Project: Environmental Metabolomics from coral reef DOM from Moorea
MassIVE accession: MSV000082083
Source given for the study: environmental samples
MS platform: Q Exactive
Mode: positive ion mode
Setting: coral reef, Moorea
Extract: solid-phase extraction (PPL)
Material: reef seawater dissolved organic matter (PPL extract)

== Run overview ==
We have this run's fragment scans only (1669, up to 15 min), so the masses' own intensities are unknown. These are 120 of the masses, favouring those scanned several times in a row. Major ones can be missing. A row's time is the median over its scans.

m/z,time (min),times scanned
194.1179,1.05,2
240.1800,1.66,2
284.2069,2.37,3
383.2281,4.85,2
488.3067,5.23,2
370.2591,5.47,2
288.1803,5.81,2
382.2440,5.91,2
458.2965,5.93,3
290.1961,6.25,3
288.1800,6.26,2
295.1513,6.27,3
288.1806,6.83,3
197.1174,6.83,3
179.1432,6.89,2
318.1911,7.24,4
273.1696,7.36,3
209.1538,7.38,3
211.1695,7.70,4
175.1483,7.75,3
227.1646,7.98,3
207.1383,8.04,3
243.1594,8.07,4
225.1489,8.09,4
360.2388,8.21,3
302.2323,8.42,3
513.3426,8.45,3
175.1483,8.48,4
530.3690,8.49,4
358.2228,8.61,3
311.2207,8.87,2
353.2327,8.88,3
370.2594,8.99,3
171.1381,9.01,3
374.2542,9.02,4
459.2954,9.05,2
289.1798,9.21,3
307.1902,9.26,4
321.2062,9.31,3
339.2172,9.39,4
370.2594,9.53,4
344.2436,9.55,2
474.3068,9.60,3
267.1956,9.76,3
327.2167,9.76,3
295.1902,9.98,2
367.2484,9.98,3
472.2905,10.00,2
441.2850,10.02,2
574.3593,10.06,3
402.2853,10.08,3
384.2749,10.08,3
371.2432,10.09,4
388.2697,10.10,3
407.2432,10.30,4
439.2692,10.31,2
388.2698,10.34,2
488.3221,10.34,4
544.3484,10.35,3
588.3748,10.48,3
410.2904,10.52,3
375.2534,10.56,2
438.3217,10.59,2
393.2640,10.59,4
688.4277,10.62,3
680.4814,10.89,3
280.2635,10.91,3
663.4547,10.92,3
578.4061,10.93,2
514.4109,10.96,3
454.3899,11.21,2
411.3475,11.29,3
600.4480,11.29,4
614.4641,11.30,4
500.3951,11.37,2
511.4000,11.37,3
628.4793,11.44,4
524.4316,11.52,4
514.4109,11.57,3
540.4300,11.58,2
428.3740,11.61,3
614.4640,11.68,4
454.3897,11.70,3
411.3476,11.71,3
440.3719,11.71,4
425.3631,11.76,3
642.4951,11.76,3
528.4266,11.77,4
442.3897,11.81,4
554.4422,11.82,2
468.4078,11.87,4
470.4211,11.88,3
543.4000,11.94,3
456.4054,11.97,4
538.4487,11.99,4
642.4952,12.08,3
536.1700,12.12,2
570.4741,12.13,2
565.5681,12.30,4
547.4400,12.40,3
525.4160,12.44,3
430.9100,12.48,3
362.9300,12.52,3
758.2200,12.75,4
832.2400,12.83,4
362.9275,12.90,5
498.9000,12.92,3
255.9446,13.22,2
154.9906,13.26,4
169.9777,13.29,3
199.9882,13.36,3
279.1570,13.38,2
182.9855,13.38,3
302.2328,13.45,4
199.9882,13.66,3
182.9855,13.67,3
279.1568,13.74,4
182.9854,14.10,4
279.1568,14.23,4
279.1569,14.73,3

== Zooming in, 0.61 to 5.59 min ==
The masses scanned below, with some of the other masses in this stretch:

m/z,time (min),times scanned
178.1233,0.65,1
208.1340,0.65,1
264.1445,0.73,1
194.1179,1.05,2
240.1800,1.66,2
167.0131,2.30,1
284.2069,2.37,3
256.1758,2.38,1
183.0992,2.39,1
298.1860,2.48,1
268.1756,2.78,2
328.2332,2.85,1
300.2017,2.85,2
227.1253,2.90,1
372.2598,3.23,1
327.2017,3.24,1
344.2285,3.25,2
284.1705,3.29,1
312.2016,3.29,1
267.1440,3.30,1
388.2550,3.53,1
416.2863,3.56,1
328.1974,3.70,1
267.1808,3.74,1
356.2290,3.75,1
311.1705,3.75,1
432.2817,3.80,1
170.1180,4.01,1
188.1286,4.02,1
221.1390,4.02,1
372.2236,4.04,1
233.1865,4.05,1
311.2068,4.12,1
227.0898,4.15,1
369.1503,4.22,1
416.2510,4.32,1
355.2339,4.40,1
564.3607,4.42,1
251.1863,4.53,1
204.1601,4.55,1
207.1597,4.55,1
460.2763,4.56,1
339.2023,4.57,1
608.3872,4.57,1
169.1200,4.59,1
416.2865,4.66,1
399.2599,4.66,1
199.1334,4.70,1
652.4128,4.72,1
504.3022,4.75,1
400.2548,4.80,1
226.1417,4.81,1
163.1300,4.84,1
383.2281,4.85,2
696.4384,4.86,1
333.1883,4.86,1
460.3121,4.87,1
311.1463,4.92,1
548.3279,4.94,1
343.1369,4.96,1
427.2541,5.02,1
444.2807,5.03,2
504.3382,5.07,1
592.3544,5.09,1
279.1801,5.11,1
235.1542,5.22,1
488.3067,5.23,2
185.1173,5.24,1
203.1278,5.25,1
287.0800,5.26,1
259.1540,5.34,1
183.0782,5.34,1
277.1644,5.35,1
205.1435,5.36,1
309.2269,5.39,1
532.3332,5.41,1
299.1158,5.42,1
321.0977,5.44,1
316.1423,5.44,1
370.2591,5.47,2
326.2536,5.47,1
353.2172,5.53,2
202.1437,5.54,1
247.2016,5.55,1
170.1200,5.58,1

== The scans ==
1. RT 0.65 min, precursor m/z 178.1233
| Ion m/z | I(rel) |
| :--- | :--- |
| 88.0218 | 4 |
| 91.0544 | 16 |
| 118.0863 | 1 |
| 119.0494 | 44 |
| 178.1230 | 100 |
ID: Fragment formulas: 119.0494 C8H7O+, 91.0544 C7H7+. The ion is C11H16NO+.
Possible structures for C11H16NO [M]+ (probability): trimethyl(phenacyl)azanium, C[N+](C)(C)CC(=O)c1ccccc1 0.15; (2-formylphenyl)methyl-trimethylazanium, C[N+](C)(C)Cc1ccccc1C=O 0.05; something else 0.80

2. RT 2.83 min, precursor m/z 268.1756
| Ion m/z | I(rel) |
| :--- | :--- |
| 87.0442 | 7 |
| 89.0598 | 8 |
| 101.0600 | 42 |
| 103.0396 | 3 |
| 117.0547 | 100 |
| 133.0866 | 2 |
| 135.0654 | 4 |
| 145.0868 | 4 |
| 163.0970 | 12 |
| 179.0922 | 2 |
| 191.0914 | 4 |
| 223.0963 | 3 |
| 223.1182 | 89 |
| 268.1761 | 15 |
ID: Peaks explained: 223.1182 C9H19O6+, 163.0970 C7H15O4+, 117.0547 C5H9O3+, 101.0600 C5H9O2+, 89.0598 C4H9O2+, 87.0442 C4H7O2+. The ion is C11H26NO6+.

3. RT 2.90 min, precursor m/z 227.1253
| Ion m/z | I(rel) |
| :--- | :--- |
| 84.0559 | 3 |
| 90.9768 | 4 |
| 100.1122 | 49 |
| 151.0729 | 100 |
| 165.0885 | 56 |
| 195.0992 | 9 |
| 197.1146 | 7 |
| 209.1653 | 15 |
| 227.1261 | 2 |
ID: Tentative composition C10H20NaO4+. The call may need more than this one scan.

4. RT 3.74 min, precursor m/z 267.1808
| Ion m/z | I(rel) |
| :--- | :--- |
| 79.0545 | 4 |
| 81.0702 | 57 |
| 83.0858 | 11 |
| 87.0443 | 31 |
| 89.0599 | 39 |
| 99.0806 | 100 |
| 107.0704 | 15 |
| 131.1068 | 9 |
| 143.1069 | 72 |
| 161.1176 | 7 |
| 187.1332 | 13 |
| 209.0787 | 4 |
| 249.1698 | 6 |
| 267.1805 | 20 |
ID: Peaks explained: 143.1069 C8H15O2+, 99.0806 C6H11O+. Likely formula C12H26O6 ([M+H]+, ion C12H27O6+).
Possible structures for C12H26O6 [M+H]+ (probability): CCC(CO)(COCCO)COCCOCCO (in silico) 0.09; 2-[2,2-bis(2-hydroxyethoxymethyl)butoxy]ethanol, CCC(COCCO)(COCCO)COCCO 0.03; something else 0.88

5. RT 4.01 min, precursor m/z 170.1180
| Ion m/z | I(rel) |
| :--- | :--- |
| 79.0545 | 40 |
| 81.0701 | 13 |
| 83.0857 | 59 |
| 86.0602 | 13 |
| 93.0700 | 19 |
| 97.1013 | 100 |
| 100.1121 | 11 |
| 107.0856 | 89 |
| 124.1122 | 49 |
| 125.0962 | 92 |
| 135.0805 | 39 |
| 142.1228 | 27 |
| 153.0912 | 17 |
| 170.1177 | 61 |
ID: Peaks explained: 125.0962 C8H13O+, 107.0856 C8H11+, 97.1013 C7H13+, 83.0857 C6H11+. The ion is C9H16NO2+.

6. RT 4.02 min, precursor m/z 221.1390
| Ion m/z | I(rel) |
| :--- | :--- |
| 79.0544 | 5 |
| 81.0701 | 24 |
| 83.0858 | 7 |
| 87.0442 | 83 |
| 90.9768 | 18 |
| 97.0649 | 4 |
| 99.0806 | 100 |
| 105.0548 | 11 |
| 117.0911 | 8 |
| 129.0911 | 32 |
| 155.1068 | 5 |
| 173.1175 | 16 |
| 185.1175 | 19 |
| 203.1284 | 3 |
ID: Assigned ions: 185.1175 C10H17O3+, 173.1175 C9H17O3+, 129.0911 C7H13O2+, 99.0806 C6H11O+, 87.0442 C4H7O2+, 81.0701 C6H9+. Likely formula C10H20O5 ([M+H]+, ion C10H21O5+).

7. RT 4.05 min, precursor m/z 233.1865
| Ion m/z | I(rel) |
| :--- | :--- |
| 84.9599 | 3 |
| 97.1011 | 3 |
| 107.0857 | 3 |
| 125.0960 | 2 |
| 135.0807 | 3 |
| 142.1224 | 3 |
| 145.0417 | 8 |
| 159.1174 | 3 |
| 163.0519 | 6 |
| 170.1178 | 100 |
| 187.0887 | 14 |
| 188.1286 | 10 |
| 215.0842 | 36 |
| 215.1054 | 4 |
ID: Losses from the precursor: C2H7N to 188.1286. Fragment formulas: 188.1286 C9H18NO3+, 170.1178 C9H16NO2+. Likely formula C11H21NO3 ([M+NH4]+, ion C11H25N2O3+).
Possible structures for C11H21NO3 [M+NH4]+ (probability): ethyl 9-amino-9-oxononanoate, CCOC(=O)CCCCCCCC(N)=O 0.11; something else 0.89

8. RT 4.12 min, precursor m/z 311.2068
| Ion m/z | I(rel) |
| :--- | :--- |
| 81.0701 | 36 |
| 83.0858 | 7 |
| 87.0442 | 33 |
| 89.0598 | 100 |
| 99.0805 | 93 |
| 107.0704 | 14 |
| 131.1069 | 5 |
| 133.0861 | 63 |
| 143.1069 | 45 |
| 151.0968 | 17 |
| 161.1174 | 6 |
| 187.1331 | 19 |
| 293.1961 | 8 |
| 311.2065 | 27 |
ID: Assigned product ions: 143.1069 C8H15O2+, 133.0861 C6H13O3+, 99.0805 C6H11O+, 89.0598 C4H9O2+, 87.0442 C4H7O2+, 81.0701 C6H9+. Likely formula C14H30O7 ([M+H]+, ion C14H31O7+).

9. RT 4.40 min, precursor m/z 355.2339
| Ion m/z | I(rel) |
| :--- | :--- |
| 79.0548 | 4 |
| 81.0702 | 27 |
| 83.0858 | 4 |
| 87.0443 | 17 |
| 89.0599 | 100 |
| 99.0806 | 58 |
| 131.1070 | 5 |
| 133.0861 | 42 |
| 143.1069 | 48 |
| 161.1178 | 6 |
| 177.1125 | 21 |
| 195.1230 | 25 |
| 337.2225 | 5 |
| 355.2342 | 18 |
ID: Likely formula C16H34O8 ([M+H]+, ion C16H35O8+). Likely class: Organooxygen compounds.
Possible structures for C16H34O8 [M+H]+ (probability): CCC(CO)(COCCOCCO)COCCOCCOCCO (in silico) 0.15; something else 0.85

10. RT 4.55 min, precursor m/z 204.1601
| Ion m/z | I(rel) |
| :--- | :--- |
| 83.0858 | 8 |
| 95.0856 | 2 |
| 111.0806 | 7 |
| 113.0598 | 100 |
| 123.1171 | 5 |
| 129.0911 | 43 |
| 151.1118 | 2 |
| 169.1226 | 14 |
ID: Losses from the precursor: H2O + NH3 to 169.1226. Fragment formulas: 169.1226 C10H17O2+, 129.0911 C7H13O2+. Likely formula C10H18O3 ([M+NH4]+, ion C10H22NO3+). Some main peaks are unassigned, so the spectrum may be mixed.

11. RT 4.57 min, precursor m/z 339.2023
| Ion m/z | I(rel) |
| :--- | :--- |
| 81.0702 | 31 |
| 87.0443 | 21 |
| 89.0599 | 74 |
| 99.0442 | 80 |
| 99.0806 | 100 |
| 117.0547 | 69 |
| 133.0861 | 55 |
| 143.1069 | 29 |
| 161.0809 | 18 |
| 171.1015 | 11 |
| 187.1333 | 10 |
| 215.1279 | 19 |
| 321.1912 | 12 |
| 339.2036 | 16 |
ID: Fragments: 133.0861 C6H13O3+, 117.0547 C5H9O3+, 99.0806 C6H11O+, 99.0442 C5H7O2+, 89.0599 C4H9O2+, 81.0702 C6H9+. Likely formula C15H30O8 ([M+H]+, ion C15H31O8+).

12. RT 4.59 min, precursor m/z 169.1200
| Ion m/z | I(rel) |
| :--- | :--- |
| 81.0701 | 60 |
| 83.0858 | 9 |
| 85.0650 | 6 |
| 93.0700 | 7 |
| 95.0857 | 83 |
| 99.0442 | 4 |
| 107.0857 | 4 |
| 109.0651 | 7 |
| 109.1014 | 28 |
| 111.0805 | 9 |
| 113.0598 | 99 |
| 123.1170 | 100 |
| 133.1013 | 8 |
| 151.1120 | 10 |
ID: Assigned ions: 113.0598 C6H9O2+, 111.0805 C7H11O+, 109.1014 C8H13+, 95.0857 C7H11+, 83.0858 C6H11+, 81.0701 C6H9+. Likely formula C10H16O2 ([M+H]+, ion C10H17O2+).

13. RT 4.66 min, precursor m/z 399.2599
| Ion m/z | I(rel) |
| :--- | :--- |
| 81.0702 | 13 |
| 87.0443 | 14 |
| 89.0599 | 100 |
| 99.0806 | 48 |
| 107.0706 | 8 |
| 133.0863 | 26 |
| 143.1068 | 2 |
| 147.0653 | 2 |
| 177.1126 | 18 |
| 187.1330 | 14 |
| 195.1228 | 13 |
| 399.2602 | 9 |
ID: Fragments: 133.0863 C6H13O3+, 99.0806 C6H11O+, 89.0599 C4H9O2+. Likely formula C18H38O9 ([M+H]+, ion C18H39O9+).
Possible structures for C18H38O9 [M+H]+ (probability): CCC(CO)(COCCOCCOCCO)COCCOCCOCCO (in silico) 0.08; CCC(COCCOCCO)(COCCOCCO)COCCOCCO 0.05; something else 0.87

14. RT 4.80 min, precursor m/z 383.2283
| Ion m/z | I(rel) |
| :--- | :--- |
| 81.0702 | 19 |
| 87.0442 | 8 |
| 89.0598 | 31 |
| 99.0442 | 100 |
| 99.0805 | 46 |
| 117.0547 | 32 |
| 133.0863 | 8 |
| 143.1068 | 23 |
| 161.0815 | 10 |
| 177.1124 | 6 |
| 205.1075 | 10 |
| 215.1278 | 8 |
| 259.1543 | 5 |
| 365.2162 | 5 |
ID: Assigned ions: 143.1068 C8H15O2+, 117.0547 C5H9O3+, 99.0805 C6H11O+, 99.0442 C5H7O2+, 89.0598 C4H9O2+, 81.0702 C6H9+. Likely formula C17H34O9 ([M+H]+, ion C17H35O9+).

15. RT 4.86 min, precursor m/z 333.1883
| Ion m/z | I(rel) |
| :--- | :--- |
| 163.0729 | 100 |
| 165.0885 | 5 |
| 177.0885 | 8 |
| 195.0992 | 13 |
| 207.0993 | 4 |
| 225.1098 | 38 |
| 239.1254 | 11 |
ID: Assigned product ions: 239.1254 C9H15N6O2+, 163.0729 C6H7N6+. Likely formula C12H24N6O5 ([M+H]+, ion C12H25N6O5+).
Possible structures for C12H24N6O5 [M+H]+ (probability): COCN(COC)c1nc(NCO)nc(N(COC)COC)n1 0.47; COCNc1nc(N(CO)COC)nc(N(COC)COC)n1 0.30; something else 0.23

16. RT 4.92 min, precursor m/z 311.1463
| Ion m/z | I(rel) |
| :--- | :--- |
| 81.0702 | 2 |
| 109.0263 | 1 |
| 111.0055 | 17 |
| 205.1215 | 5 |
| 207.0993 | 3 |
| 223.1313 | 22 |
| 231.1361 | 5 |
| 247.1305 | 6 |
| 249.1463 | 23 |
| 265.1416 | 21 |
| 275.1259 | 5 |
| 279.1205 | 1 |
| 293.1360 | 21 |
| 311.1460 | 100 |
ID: Fragments: 293.1360 C14H22NaO5+, 265.1416 C13H22NaO4+, 249.1463 C13H22NaO3+, 247.1305 C13H20NaO3+, 223.1313 C11H20NaO3+, 111.0055 C3H4NaO3+. Likely formula C14H24O6 ([M+Na]+, ion C14H24NaO6+).
Possible structures for C14H24O6 [M+Na]+ (probability): 3,10-dihydroxy-4,9-dimethyldodec-6-enedioic acid, CC(CC=CCC(C)C(O)CC(=O)O)C(O)CC(=O)O 0.19; something else 0.81

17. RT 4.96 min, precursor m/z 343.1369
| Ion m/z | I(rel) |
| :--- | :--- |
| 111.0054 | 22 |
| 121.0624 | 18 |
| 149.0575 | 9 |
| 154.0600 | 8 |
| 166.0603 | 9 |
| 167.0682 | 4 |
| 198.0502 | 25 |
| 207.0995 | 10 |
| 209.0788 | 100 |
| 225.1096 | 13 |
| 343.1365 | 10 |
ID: Tentative formulas, best first: C14H24NaO8+, score 0.61. If right, neutral C14H24O8, [M+Na]+. Under C14H24NaO8+: assigned product ions: 209.0788 C9H14NaO4+, 121.0624 C6H10NaO+, 111.0054 C3H4NaO3+. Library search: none.

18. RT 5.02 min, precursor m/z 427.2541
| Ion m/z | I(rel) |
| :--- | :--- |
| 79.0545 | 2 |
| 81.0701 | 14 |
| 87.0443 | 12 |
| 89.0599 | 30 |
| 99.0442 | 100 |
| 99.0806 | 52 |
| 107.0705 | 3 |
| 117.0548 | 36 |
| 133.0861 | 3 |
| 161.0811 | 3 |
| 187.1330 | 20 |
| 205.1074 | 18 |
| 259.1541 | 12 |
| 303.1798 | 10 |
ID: Formula only (level 4): ion C19H39O10+; adduct uncertain.

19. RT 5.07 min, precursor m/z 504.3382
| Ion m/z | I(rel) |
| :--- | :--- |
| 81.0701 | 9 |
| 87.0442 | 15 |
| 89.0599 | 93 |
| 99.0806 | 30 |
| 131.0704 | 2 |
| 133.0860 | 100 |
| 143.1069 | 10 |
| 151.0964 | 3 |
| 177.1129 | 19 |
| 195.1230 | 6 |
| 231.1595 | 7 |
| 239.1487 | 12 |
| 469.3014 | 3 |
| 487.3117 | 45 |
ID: Assigned product ions: 487.3117 C22H47O11+, 177.1129 C8H17O4+, 133.0860 C6H13O3+, 99.0806 C6H11O+, 89.0599 C4H9O2+, 87.0442 C4H7O2+. Likely formula C22H46O11 ([M+NH4]+, ion C22H50NO11+).

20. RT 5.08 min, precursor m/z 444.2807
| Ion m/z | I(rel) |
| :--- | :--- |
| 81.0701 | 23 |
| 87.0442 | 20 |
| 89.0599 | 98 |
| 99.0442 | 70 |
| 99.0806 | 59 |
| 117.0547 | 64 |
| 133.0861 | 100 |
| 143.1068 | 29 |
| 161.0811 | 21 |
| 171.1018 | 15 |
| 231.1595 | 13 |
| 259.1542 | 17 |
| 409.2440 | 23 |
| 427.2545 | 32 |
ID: Fragment formulas: 133.0861 C6H13O3+, 89.0599 C4H9O2+. Likely formula C19H38O10 ([M+NH4]+, ion C19H42NO10+).

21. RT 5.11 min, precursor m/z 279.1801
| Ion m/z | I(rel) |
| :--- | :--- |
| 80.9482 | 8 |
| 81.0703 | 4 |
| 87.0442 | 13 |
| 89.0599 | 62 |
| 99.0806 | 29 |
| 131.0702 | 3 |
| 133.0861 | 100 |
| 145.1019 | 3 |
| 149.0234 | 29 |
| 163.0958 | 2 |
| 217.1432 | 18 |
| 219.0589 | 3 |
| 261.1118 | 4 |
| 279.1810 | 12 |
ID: Fragments: 217.1432 C11H21O4+, 133.0861 C6H13O3+, 99.0806 C6H11O+, 89.0599 C4H9O2+, 87.0442 C4H7O2+, 81.0703 C6H9+. Tentative composition C13H27O6+.
Possible structures for C13H26O6 [M+H]+ (probability): CCC1(COCCOCCOCCO)COCOC1 0.06; C=CCOCCOCCOCCOCCOCCO 0.04; something else 0.90

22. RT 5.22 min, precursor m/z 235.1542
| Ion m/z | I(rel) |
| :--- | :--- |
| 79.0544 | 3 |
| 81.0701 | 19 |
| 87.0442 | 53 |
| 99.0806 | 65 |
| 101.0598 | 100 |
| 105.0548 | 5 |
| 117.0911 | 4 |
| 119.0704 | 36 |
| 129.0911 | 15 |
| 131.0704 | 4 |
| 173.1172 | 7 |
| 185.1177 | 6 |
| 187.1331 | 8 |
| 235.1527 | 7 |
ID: Fragment formulas: 119.0704 C5H11O3+, 101.0598 C5H9O2+, 99.0806 C6H11O+, 87.0442 C4H7O2+. Likely formula C11H22O5 ([M+H]+, ion C11H23O5+).
Possible structures for C11H22O5 [M+H]+ (probability): CCC1(COCC(CO)(CO)CO)COC1 0.09; CCC(CO)(CO)COCC(C)C(=O)OC (in silico) 0.08; something else 0.83

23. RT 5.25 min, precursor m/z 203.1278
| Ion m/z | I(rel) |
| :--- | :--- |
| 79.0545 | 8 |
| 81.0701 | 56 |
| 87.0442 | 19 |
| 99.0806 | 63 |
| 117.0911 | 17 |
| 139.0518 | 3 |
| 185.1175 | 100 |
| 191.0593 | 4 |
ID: Peaks explained: 185.1175 C10H17O3+, 117.0911 C6H13O2+, 99.0806 C6H11O+, 87.0442 C4H7O2+, 81.0701 C6H9+, 79.0545 C6H7+. Likely formula C10H18O4 ([M+H]+, ion C10H19O4+).

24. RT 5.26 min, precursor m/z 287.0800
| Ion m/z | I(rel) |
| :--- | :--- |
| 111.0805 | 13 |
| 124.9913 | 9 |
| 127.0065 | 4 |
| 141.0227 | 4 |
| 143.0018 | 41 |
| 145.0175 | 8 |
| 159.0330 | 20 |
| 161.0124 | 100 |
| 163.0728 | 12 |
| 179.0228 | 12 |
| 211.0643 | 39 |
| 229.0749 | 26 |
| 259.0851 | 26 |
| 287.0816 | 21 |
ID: Losses from the precursor: CO to 259.0851. Small ions: 111.0805 C7H11O+. No formula scored well. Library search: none.

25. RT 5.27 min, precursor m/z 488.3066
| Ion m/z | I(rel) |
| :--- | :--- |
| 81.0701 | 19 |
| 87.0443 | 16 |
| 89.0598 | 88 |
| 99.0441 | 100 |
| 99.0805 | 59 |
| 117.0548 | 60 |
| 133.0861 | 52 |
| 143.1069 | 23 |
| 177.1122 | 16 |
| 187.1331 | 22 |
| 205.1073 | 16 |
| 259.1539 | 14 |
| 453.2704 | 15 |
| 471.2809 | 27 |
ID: Assigned product ions: 117.0548 C5H9O3+, 99.0805 C6H11O+, 99.0441 C5H7O2+, 89.0598 C4H9O2+. Likely formula C21H42O11 ([M+NH4]+, ion C21H46NO11+).

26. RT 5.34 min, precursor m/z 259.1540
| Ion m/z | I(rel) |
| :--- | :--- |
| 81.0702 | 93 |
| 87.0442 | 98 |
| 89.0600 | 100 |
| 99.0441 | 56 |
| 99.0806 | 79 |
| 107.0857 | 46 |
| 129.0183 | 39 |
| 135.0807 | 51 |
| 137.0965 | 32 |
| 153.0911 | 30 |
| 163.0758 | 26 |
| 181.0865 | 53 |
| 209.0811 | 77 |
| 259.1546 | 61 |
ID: Assigned ions: 99.0806 C6H11O+, 89.0600 C4H9O2+, 87.0442 C4H7O2+, 81.0702 C6H9+. Tentative composition C13H23O5+.
Possible structures for C13H22O5 [M+H]+ (probability): CCOC(=O)C(O)(CCC=C(C)C)CC(=O)OC 0.09; CC=C(C)CCC(O)(CC(=O)OC)C(=O)OCC 0.06; 1-O-ethyl 4-O-methyl 2-hex-4-en-2-yl-2-hydroxybutanedioate, CC=CCC(C)C(O)(CC(=O)OC)C(=O)OCC 0.03; something else 0.82

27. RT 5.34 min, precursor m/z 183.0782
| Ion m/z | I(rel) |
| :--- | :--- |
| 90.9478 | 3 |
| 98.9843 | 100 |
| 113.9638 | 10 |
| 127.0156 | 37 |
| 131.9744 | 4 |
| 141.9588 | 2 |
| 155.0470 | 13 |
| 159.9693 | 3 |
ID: Assigned product ions: 127.0156 C2H8O4P+, 98.9843 H4O4P+. Best structure, with high confidence: Triethyl phosphate, CCOP(=O)(OCC)OCC (C6H15O4P, [M+H]+). Likely class: Organic phosphoric acids and derivatives.
Possible structures for C6H15O4P [M+H]+ (probability): Triethyl phosphate, CCOP(=O)(OCC)OCC 0.97; something else 0.03

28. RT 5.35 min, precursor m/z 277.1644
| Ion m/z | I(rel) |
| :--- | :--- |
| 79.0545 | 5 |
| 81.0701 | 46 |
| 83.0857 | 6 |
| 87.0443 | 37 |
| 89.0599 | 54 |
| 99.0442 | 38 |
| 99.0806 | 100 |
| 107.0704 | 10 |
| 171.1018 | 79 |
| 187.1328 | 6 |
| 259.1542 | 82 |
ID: Likely formula C13H24O6 ([M+H]+, ion C13H25O6+).

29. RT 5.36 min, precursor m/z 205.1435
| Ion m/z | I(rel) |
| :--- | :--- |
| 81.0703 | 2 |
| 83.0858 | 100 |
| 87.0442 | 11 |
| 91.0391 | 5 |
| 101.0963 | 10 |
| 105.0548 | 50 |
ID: Fragment formulas: 105.0548 C4H9O3+, 101.0963 C6H13O+, 91.0391 C3H7O3+, 87.0442 C4H7O2+, 83.0858 C6H11+. Likely formula C10H20O4 ([M+H]+, ion C10H21O4+).
Possible structures for C10H20O4 [M+H]+ (probability): COCCC(=O)OCCCCCCO (in silico) 0.08; CC(O)CC(=O)OCCCCCCO (in silico) 0.03; something else 0.89

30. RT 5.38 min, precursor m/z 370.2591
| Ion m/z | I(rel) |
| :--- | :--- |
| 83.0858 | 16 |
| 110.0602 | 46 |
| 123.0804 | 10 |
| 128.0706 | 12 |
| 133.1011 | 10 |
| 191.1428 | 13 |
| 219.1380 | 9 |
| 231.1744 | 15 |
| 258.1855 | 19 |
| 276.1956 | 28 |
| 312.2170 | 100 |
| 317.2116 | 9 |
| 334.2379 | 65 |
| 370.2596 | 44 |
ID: Assigned product ions: 334.2379 C20H32NO3+, 312.2170 C17H30NO4+, 110.0602 C6H8NO+. The ion is C20H36NO5+.

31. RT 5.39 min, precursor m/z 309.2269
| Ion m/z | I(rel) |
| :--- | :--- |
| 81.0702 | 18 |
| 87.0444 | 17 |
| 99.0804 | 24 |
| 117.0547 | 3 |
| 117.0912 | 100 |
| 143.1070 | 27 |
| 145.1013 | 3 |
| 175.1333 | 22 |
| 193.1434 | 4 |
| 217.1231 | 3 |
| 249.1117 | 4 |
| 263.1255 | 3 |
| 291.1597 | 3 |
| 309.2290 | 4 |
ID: Assigned ions: 175.1333 C9H19O3+, 143.1070 C8H15O2+, 117.0912 C6H13O2+, 99.0804 C6H11O+. Likely formula C15H32O6 ([M+H]+, ion C15H33O6+). Likely class: Organooxygen compounds.
Possible structures for C15H32O6 [M+H]+ (probability): PPG (5), CC(O)COC(C)COC(C)COC(C)COC(C)CO 0.19; OCCCOCCCOCCCOCCCOCCCO 0.10; CC(O)COCC(C)OC(C)COCC(C)OC(C)CO 0.08; CC(O)COC(C)COCC(C)OCC(C)OCC(C)O 0.05; CC(O)COCC(C)OCC(C)OCC(C)OCC(C)O (in silico) 0.03; something else 0.55

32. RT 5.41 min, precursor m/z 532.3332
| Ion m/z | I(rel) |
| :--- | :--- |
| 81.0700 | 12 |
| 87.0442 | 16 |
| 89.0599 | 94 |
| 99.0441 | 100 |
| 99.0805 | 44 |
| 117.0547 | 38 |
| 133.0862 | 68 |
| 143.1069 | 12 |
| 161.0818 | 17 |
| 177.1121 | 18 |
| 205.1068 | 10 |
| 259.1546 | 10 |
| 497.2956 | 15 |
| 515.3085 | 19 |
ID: Assigned ions: 515.3085 C23H47O12+, 133.0862 C6H13O3+, 117.0547 C5H9O3+, 99.0805 C6H11O+, 99.0441 C5H7O2+, 89.0599 C4H9O2+. Likely formula C23H46O12 ([M+NH4]+, ion C23H50NO12+).

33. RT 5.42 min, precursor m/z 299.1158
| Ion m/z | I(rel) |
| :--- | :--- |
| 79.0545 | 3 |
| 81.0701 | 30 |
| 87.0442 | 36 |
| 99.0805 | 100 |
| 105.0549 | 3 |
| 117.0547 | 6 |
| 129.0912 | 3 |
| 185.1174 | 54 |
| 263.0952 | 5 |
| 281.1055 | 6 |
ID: Peaks explained: 185.1174 C10H17O3+, 99.0805 C6H11O+, 87.0442 C4H7O2+. Tentative composition C14H20ClN2O3+.

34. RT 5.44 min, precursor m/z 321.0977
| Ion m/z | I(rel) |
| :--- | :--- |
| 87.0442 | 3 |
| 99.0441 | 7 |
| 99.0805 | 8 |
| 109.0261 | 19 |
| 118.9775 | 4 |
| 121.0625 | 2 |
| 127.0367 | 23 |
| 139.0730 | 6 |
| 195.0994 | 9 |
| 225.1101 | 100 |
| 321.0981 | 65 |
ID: Small ions: 99.0805 C6H11O+, 99.0441 C5H7O2+. Tentative formulas, best first: C13H19N2NaO4P+, score 0.25. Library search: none.

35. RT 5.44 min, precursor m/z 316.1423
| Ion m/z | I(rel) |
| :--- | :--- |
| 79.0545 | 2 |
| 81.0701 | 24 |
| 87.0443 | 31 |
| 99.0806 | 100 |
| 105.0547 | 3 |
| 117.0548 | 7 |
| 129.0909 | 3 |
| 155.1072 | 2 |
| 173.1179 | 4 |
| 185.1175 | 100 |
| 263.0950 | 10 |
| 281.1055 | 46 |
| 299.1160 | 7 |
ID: Losses from the precursor: H2O + NH3 to 281.1055. Tentative formulas, best first: C13H23N3O4P+, score 0.89; C14H23ClN3O3+, score 0.09. If right, neutral C13H22N3O4P, [M+H]+. Under C13H23N3O4P+: fragments: 281.1055 C13H18N2O3P+, 99.0806 C6H11O+, 81.0701 C6H9+. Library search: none.

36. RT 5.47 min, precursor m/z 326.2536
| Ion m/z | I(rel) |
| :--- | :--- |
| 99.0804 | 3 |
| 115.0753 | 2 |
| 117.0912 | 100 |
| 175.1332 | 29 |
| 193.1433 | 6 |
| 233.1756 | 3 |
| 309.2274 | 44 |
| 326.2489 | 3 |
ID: Elutes with scan 31, and together they fit one molecule, C15H32O6, as [M+H]+ there and [M+NH4]+ here. Losses from the precursor: NH3 to 309.2274. Fragment formulas: 309.2274 C15H33O6+, 117.0912 C6H13O2+. [M+NH4]+ of C15H32O6; a weak lead is PPG (5), CC(O)COC(C)COC(C)COC(C)COC(C)CO or something close to it.
Possible structures for C15H32O6 [M+NH4]+ (probability): PPG (5), CC(O)COC(C)COC(C)COC(C)COC(C)CO 0.33; OCCCOCCCOCCCOCCCOCCCO 0.22; CC(O)COCC(C)OCC(C)OCC(C)OCC(C)O (in silico) 0.06; CC(O)COC(C)COCC(C)OCC(C)OCC(C)O 0.04; CC(O)COCC(C)OC(C)COCC(C)OC(C)CO 0.03; something else 0.32

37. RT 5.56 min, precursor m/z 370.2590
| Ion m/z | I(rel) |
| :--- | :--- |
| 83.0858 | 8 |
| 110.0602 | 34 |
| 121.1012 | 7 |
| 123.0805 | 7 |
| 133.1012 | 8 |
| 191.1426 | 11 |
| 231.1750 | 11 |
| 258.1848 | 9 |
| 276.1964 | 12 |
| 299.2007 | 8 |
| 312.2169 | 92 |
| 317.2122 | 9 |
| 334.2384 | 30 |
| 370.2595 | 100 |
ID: Assigned product ions: 334.2384 C20H32NO3+, 317.2122 C20H29O3+, 312.2169 C17H30NO4+, 276.1964 C17H26NO2+, 191.1426 C13H19O+, 110.0602 C6H8NO+. The ion is C20H36NO5+.

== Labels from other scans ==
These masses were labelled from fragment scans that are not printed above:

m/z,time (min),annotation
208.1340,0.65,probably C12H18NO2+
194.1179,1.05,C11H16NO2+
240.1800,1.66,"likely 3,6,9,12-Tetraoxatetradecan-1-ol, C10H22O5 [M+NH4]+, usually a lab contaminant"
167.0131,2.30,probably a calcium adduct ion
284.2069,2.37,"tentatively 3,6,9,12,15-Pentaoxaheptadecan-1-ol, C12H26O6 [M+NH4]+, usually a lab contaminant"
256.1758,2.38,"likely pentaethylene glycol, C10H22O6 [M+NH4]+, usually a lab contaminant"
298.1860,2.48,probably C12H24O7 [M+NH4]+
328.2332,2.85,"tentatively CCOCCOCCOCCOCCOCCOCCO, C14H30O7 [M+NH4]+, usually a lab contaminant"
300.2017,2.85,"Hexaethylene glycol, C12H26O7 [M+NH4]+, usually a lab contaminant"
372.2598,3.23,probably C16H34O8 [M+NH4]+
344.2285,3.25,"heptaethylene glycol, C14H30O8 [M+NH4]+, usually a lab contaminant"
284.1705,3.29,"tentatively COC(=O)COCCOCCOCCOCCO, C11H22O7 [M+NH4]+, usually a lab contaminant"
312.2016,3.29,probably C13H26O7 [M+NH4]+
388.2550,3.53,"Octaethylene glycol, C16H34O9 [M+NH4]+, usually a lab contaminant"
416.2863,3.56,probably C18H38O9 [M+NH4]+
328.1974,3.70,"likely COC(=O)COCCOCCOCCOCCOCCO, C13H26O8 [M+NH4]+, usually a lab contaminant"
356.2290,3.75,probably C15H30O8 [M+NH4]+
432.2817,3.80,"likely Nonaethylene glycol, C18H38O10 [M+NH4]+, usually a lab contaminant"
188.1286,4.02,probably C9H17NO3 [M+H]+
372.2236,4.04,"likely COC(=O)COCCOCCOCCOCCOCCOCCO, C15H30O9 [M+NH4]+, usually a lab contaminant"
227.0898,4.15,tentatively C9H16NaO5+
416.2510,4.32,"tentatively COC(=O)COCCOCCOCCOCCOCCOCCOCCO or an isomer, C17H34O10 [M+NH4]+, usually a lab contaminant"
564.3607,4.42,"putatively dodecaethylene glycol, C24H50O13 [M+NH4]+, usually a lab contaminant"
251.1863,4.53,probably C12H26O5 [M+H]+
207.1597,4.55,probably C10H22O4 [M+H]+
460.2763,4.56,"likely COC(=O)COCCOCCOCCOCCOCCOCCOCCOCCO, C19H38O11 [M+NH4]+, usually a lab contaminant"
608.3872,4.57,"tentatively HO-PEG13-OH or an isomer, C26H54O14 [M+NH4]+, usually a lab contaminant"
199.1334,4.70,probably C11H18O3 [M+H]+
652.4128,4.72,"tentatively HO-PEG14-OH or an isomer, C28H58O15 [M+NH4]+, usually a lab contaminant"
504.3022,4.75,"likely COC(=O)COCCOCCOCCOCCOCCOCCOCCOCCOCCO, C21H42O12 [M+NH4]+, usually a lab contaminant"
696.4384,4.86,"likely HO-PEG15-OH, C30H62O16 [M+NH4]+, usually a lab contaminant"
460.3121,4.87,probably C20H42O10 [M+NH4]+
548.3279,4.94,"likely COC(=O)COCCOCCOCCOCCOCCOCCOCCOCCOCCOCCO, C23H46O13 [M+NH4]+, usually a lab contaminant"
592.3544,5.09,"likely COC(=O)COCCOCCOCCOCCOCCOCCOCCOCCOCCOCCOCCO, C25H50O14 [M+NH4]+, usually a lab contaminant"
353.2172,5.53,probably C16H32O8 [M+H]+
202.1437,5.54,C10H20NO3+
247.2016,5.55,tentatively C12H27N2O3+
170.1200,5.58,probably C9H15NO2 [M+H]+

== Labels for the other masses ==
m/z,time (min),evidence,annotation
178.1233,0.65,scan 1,C11H16NO+
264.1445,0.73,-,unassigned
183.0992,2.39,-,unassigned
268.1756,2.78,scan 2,C11H26NO6+
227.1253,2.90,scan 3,tentatively C10H20NaO4+
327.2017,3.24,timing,"probably [M+H]+ of the molecule that gives 344.2285 (heptaethylene glycol), usually a lab contaminant"
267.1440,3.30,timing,"probably [M+H]+ of the molecule that gives 284.1705 (tentatively COC(=O)COCCOCCOCCOCCO), usually a lab contaminant"
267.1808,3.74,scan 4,probably C12H26O6 [M+H]+
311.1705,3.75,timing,"probably [M+H]+ of the molecule that gives 328.1974 (likely COC(=O)COCCOCCOCCOCCOCCO), usually a lab contaminant"
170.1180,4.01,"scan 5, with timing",probably [M+H-H2O]+ of the molecule that gives 188.1286 (C9H17NO3)
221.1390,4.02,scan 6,probably C10H20O5 [M+H]+
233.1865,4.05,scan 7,probably C11H21NO3 [M+NH4]+
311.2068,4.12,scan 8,probably C14H30O7 [M+H]+
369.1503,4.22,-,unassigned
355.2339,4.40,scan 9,probably C16H34O8 [M+H]+
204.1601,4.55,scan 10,probably C10H18O3 [M+NH4]+ (the spectrum may be mixed)
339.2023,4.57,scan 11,probably C15H30O8 [M+H]+
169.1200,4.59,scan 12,probably C10H16O2 [M+H]+
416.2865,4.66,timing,probably [M+NH4]+ of the molecule that gives 399.2599 (C18H38O9)
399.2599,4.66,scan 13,probably C18H38O9 [M+H]+
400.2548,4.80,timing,probably [M+NH4]+ of the molecule that gives 383.2281 (C17H34O9)
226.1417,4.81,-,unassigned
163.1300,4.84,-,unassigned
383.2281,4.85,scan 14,probably C17H34O9 [M+H]+
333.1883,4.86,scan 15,probably C12H24N6O5 [M+H]+
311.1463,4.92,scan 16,probably C14H24O6 [M+Na]+
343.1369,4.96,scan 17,unassigned
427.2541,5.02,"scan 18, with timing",probably [M+H]+ of the molecule that gives 444.2807 (C19H38O10)
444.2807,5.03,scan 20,probably C19H38O10 [M+NH4]+
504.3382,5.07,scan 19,probably C22H46O11 [M+NH4]+
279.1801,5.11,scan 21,tentatively C13H27O6+
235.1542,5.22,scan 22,probably C11H22O5 [M+H]+
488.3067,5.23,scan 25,probably C21H42O11 [M+NH4]+
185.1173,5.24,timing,probably [M+H-H2O]+ of the molecule that gives 203.1278 (C10H18O4)
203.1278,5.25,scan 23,probably C10H18O4 [M+H]+
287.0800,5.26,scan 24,unassigned
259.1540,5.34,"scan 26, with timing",probably [M+H-H2O]+ of the molecule that gives 277.1644 (C13H24O6)
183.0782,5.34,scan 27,"Triethyl phosphate, C6H15O4P [M+H]+, usually a lab contaminant"
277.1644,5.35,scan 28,probably C13H24O6 [M+H]+
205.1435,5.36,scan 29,probably C10H20O4 [M+H]+
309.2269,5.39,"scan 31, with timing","probably [M+H]+ of the molecule that gives 326.2536 (tentatively PPG (5) or an isomer), usually a lab contaminant"
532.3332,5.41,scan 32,probably C23H46O12 [M+NH4]+
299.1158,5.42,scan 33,tentatively C14H20ClN2O3+
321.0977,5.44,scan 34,unassigned
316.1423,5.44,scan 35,unassigned
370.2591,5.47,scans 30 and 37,C20H36NO5+
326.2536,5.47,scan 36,"tentatively PPG (5) or an isomer, C15H32O6 [M+NH4]+, usually a lab contaminant"

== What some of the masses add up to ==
- At 3.25 min, 2 masses probably come from one molecule, heptaethylene glycol (C14H30O8), usually a lab contaminant: 344.2285 [M+NH4]+ and 327.2017 [M+H]+.
- At 3.29 min, 2 masses probably come from one molecule, tentatively COC(=O)COCCOCCOCCOCCO (C11H22O7), usually a lab contaminant: 284.1705 [M+NH4]+ and 267.1440 [M+H]+.
- At 3.70 min, 2 masses probably come from one molecule, likely COC(=O)COCCOCCOCCOCCOCCO (C13H26O8), usually a lab contaminant: 328.1974 [M+NH4]+ and 311.1705 [M+H]+.
- At 4.02 min, 2 masses probably come from one molecule, C9H17NO3: 188.1286 [M+H]+ and 170.1180 [M+H-H2O]+.
- At 4.66 min, 2 masses probably come from one molecule, C18H38O9: 399.2599 [M+H]+ and 416.2865 [M+NH4]+.
- At 4.85 min, 2 masses probably come from one molecule, C17H34O9: 383.2281 [M+H]+ and 400.2548 [M+NH4]+.
- At 5.03 min, 2 masses probably come from one molecule, C19H38O10: 444.2807 [M+NH4]+ and 427.2541 [M+H]+.
- At 5.25 min, 2 masses probably come from one molecule, C10H18O4: 203.1278 [M+H]+ and 185.1173 [M+H-H2O]+.
- At 5.35 min, 2 masses probably come from one molecule, C13H24O6: 277.1644 [M+H]+ and 259.1540 [M+H-H2O]+.
- At 5.47 min, 2 masses probably come from one molecule, tentatively PPG (5) or an isomer (C15H32O6), usually a lab contaminant: 326.2536 [M+NH4]+ and 309.2269 [M+H]+.